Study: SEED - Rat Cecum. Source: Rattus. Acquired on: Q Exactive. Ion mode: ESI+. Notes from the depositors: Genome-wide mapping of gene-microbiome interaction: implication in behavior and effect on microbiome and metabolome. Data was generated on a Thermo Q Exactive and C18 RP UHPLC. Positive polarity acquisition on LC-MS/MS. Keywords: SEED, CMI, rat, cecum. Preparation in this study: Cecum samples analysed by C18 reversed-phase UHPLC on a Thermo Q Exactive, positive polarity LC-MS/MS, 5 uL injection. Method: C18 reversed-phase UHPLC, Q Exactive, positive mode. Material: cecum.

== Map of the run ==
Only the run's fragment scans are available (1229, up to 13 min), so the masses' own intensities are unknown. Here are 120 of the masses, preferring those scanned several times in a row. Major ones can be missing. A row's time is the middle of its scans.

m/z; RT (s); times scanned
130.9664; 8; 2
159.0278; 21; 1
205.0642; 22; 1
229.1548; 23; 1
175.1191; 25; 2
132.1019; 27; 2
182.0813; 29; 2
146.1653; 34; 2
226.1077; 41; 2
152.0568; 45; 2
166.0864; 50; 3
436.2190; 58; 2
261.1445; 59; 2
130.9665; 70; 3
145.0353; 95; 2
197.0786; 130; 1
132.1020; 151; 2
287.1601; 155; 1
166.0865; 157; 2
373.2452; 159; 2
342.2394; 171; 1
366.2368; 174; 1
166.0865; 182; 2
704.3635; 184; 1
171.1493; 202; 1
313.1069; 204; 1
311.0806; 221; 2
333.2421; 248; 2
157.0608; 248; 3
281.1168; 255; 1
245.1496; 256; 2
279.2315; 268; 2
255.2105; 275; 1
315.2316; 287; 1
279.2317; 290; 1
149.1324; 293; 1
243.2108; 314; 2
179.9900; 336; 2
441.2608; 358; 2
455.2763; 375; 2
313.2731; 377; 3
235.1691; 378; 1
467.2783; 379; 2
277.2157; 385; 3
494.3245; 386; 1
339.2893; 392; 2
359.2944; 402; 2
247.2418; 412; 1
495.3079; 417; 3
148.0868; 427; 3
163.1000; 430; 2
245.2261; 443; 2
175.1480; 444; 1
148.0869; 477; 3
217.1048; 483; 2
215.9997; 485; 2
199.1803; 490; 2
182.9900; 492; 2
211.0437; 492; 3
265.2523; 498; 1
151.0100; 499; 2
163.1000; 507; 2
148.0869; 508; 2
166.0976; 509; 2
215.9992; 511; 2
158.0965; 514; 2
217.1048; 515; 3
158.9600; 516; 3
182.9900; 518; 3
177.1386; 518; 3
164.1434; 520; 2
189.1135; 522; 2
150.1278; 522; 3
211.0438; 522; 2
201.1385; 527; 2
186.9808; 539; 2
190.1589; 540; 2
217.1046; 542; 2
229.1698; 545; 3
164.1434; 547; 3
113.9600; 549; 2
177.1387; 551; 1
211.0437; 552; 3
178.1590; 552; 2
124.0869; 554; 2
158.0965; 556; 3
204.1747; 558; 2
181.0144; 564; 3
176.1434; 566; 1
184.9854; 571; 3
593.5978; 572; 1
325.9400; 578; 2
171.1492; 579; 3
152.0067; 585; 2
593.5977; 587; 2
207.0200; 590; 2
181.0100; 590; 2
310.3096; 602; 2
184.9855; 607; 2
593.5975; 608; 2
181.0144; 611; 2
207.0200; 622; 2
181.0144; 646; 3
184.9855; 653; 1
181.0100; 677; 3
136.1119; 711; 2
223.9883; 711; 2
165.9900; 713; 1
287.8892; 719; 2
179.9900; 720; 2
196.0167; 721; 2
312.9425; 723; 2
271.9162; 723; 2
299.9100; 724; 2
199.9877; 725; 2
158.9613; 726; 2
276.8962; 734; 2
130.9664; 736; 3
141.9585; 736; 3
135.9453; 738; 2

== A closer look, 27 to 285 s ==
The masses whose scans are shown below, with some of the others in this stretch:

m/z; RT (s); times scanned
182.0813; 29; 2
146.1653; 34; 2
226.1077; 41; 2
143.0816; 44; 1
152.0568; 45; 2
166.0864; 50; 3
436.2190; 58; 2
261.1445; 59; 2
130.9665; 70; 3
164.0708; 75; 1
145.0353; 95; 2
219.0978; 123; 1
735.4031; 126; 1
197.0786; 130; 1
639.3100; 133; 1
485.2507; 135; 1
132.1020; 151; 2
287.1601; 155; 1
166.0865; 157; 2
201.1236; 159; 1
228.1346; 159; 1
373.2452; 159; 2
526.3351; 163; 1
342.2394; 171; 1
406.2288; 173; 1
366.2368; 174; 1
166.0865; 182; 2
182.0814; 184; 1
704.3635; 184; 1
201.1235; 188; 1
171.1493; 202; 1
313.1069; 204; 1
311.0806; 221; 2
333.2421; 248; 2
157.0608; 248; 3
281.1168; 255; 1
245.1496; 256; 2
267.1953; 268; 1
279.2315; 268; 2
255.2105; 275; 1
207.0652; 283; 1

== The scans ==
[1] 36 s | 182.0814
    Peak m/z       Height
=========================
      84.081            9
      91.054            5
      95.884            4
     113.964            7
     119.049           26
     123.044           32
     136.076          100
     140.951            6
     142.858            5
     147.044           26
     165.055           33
C9H11NO3, seen as [M+H]+. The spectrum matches Tyrosine, NC(Cc1ccc(O)cc1)C(=O)O (MSI level 2). Compound class: Carboxylic acids and derivatives.
Peaks: 91.054 C7H7+ (C2H5NO3 lost) | 119.049 C8H7O+ (CH5NO2 lost) | 123.044 C7H7O2+ (C2H5NO lost) | 136.076 C8H10NO+ (CH2O2 lost) | 147.044 C9H7O2+ (H2O + NH3 lost) | 165.055 C9H9O3+ (NH3 lost)

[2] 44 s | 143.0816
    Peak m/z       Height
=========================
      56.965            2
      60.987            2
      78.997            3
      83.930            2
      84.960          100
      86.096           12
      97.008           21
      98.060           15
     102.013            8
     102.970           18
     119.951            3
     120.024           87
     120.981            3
Ion formula probably C6H11N2O2+. Some main peaks are unassigned, so the spectrum may be mixed.

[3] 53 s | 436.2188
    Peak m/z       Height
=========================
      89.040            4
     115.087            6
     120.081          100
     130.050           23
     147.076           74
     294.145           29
Likely formula C20H29N5O6 ([M+H]+, ion C20H30N5O6+). Class: Polypeptides.
Chance of each structure for C20H29N5O6 [M+H]+: CC(N)C(=O)NC(C)C(=O)NC(Cc1ccccc1)C(=O)NC(CCC(N)=O)C(=O)O (in silico), p=14% | something else, p=86%
Peaks: 115.087 C5H11N2O+ | 120.081 C8H10N+ | 130.050 C5H8NO3+ | 147.076 C5H11N2O3+ | 294.145 C14H20N3O4+

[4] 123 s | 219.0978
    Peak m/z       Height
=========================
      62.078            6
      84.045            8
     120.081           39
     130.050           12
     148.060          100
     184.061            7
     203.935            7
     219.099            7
[M+H]+ of C8H14N2O5; probably Alanine glutamate, CC(N)C(=O)NC(CCC(=O)O)C(=O)O or a near isomer. Class: Carboxylic acids and derivatives. A better scan would help confirm this.
Peaks: 84.045 C4H6NO+ | 130.050 C5H8NO3+ (C3H7NO2 lost) | 148.060 C5H10NO4+ (C3H5NO lost) | 184.061 C8H10NO4+ (H2O + NH3 lost) | 219.099 C8H15N2O5+ (precursor)

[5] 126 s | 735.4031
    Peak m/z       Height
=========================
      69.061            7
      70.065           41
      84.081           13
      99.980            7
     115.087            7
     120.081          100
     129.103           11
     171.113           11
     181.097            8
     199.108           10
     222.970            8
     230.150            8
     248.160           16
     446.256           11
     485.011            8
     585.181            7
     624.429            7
By mass alone: 171.113 C8H15N2O2+, 129.103 C6H13N2O+, 120.081 C8H10N+, 115.087 C5H11N2O+, 84.081 C5H10N+, 70.065 C4H8N+. Possible markers: 120.081 (phenylalanine immonium), 70.065 (proline immonium).

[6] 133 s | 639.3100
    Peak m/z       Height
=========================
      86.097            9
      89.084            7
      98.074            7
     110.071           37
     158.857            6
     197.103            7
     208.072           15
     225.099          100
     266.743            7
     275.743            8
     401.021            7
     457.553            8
Ion formula probably C27H43N8O10+.
Peaks: 86.097 C5H12N+ | 110.071 C5H8N3+ | 197.103 C8H13N4O2+ | 208.072 C9H10N3O3+ | 225.099 C9H13N4O3+

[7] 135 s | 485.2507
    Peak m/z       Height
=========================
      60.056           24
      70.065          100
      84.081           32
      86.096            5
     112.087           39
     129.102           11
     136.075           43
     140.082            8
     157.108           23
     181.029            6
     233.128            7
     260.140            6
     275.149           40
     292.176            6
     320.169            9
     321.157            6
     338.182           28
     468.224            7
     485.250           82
[M+H]+ of C24H32N6O5; probably Arg-Tyr-Phe, NC(N)=NCCCC(N)C(=O)NC(Cc1ccc(O)cc1)C(=O)NC(Cc1ccccc1)C(=O)O or a near isomer. Class: Polypeptides.
Peaks: 70.065 C4H8N+ | 84.081 C5H10N+ | 86.096 C5H12N+ | 112.087 C5H10N3+ | 129.102 C6H13N2O+ | 136.075 C8H10NO+ | 140.082 C6H10N3O+ | 157.108 C6H13N4O+ | 233.128 C13H17N2O2+ | 260.140 C14H18N3O2+ | 292.176 C14H22N5O2+ | 338.182 C15H24N5O4+ | 468.224 C24H30N5O5+ (NH3 lost) | 485.250 C24H33N6O5+ (precursor)

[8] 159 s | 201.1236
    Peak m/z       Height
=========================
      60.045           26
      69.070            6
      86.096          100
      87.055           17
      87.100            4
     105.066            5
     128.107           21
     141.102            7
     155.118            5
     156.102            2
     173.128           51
Likely formula C9H16N2O3 ([M+H]+, ion C9H17N2O3+). Class: Carboxylic acids and derivatives.
Chance of each structure for C9H16N2O3 [M+H]+: Cyclo-(Ile-Ser), CCC(C)C1NC(=O)C(CO)NC1=O, p=22% | CC(C)CC1N=C(O)C(CO)N=C1O, p=19% | something else, p=59%
Peaks: 60.045 C2H6NO+ | 69.070 C5H9+ | 86.096 C5H12N+ | 87.055 C3H7N2O+ | 105.066 C3H9N2O2+ (C6H8O lost) | 128.107 C7H14NO+ (C2H3NO2 lost) | 141.102 C7H13N2O+ (C2H4O2 lost) | 155.118 C8H15N2O+ (CH2O2 lost) | 173.128 C8H17N2O2+ (CO lost)

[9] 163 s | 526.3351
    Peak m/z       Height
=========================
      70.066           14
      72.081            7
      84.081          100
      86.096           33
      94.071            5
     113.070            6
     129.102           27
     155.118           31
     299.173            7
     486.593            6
By mass alone: 155.118 C8H15N2O+, 86.096 C5H12N+, 84.081 C5H10N+, 72.081 C4H10N+, 70.066 C4H8N+. Possible markers: 86.096 (leucine or isoleucine immonium), 84.081 (lysine or pipecolate immonium).

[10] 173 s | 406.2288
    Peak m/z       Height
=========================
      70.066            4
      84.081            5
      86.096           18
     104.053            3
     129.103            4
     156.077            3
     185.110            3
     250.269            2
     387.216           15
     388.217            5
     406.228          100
By mass alone: 129.103 C6H13N2O+, 86.096 C5H12N+, 84.081 C5H10N+, 70.066 C4H8N+. Possible markers: 86.096 (leucine or isoleucine immonium), 84.081 (lysine or pipecolate immonium), 70.066 (proline immonium).

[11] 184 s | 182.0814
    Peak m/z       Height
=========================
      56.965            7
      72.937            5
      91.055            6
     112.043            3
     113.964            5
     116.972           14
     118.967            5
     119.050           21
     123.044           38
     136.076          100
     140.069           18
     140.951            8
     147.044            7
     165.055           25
Putatively Tyrosine (C9H11NO3, [M+H]+): NC(Cc1ccc(O)cc1)C(=O)O. Compound class: Organic acids and derivatives / Carboxylic acids and derivatives.
Peaks: 91.055 C7H7+ (C2H5NO3 lost) | 119.050 C8H7O+ (CH5NO2 lost) | 123.044 C7H7O2+ (C2H5NO lost) | 136.076 C8H10NO+ (CH2O2 lost) | 147.044 C9H7O2+ (H2O + NH3 lost) | 165.055 C9H9O3+ (NH3 lost)

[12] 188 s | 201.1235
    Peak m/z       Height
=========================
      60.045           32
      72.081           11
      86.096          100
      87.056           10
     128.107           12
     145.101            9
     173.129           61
Likely formula C9H16N2O3 ([M+H]+, ion C9H17N2O3+). Class: Carboxylic acids and derivatives.
Chance of each structure for C9H16N2O3 [M+H]+: Cyclo-(Ile-Ser), CCC(C)C1NC(=O)C(CO)NC1=O, p=21% | CC(C)CC1N=C(O)C(CO)N=C1O, p=19% | something else, p=60%
Peaks: 60.045 C2H6NO+ | 72.081 C4H10N+ | 86.096 C5H12N+ | 87.056 C3H7N2O+ | 128.107 C7H14NO+ (C2H3NO2 lost) | 173.129 C8H17N2O2+ (CO lost)

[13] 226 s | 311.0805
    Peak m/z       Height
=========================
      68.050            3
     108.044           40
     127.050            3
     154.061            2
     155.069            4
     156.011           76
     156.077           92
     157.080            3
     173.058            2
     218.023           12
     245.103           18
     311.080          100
C12H14N4O4S, seen as [M+H]+. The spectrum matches Sulfadimethoxine, COc1cc(NS(=O)(=O)c2ccc(N)cc2)nc(OC)n1 (MSI level 2). (Benzenoids / Benzene and substituted derivatives).
Peaks: 108.044 C6H6NO+ | 156.011 C6H6NO2S+ | 156.077 C6H10N3O2+ | 218.023 C6H8N3O4S+ (C6H7N lost) | 245.103 C12H13N4O2+ (H2O2S lost) | 311.080 C12H15N4O4S+ (precursor)

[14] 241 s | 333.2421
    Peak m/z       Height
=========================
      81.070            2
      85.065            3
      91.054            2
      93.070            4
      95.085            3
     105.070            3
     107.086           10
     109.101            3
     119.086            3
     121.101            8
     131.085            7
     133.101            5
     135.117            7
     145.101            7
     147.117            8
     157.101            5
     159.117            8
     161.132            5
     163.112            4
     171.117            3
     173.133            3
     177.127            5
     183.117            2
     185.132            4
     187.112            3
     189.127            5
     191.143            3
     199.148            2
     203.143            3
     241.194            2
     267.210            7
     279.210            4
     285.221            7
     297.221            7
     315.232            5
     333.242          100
Formula C21H32O3, ion [M+H]+. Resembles Alfaxalone (CC(=O)C1CCC2C3CCC4CC(O)CCC4(C)C3C(=O)CC12C) but not peak for peak; possibly an isomer. Compound class: Steroids and steroid derivatives.
Peaks: 81.070 C6H9+ | 85.065 C5H9O+ | 91.054 C7H7+ | 93.070 C7H9+ | 95.085 C7H11+ | 105.070 C8H9+ | 107.086 C8H11+ | 109.101 C8H13+ | 119.086 C9H11+ | 121.101 C9H13+ | 131.085 C10H11+ | 133.101 C10H13+ | 135.117 C10H15+ | 145.101 C11H13+ | 147.117 C11H15+ | 157.101 C12H13+ | 159.117 C12H15+ | 171.117 C13H15+ | 173.133 C13H17+ | 183.117 C14H15+ | 185.132 C14H17+ | 199.148 C15H19+ | 279.210 C21H27+ (3 H2O lost) | 297.221 C21H29O+ (2 H2O lost) | 315.232 C21H31O2+ (H2O lost) | 333.242 C21H33O3+ (precursor)

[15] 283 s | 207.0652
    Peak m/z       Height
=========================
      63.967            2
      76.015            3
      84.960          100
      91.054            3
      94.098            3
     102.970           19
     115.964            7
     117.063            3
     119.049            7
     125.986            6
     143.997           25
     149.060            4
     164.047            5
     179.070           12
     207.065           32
Ion formula probably C11H11O4+. Some main peaks are unassigned, so the spectrum may be mixed.

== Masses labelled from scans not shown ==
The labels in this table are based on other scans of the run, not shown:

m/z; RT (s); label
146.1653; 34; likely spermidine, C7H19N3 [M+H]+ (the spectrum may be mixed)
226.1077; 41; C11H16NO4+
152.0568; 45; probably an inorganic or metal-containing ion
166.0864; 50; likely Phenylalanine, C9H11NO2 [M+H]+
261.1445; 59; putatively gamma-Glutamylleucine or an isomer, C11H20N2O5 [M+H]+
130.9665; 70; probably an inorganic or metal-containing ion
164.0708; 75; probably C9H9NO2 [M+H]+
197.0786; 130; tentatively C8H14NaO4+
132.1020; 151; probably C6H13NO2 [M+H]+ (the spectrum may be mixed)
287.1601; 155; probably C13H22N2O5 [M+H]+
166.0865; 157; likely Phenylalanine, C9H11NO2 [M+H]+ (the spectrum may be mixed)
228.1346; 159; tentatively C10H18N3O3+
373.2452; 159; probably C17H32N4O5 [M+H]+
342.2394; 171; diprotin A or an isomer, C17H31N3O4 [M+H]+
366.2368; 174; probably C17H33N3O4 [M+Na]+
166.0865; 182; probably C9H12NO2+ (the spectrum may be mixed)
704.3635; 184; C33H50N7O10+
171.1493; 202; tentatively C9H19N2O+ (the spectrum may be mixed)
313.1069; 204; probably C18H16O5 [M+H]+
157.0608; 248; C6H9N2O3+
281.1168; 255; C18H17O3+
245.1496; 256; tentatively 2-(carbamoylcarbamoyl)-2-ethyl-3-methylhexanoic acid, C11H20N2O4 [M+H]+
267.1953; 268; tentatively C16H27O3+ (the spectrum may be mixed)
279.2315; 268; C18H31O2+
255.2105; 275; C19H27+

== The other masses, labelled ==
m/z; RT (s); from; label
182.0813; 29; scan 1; putatively Tyrosine, C9H11NO3 [M+H]+
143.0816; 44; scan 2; tentatively C6H11N2O2+ (the spectrum may be mixed)
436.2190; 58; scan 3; probably C20H29N5O6 [M+H]+
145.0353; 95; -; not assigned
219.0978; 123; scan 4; likely Alanine glutamate or an isomer, C8H14N2O5 [M+H]+
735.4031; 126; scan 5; not assigned
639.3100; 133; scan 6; tentatively C27H43N8O10+
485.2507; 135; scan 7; likely Arg-Tyr-Phe or an isomer, C24H32N6O5 [M+H]+
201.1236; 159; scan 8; probably C9H16N2O3 [M+H]+
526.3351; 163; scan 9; not assigned
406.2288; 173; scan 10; not assigned
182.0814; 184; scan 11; putatively Tyrosine, C9H11NO3 [M+H]+
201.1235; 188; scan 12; probably C9H16N2O3 [M+H]+
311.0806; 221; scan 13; putatively Sulfadimethoxine, C12H14N4O4S [M+H]+, often an added standard
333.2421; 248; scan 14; tentatively Alfaxalone or an isomer, C21H32O3 [M+H]+
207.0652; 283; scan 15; tentatively C11H11O4+ (the spectrum may be mixed)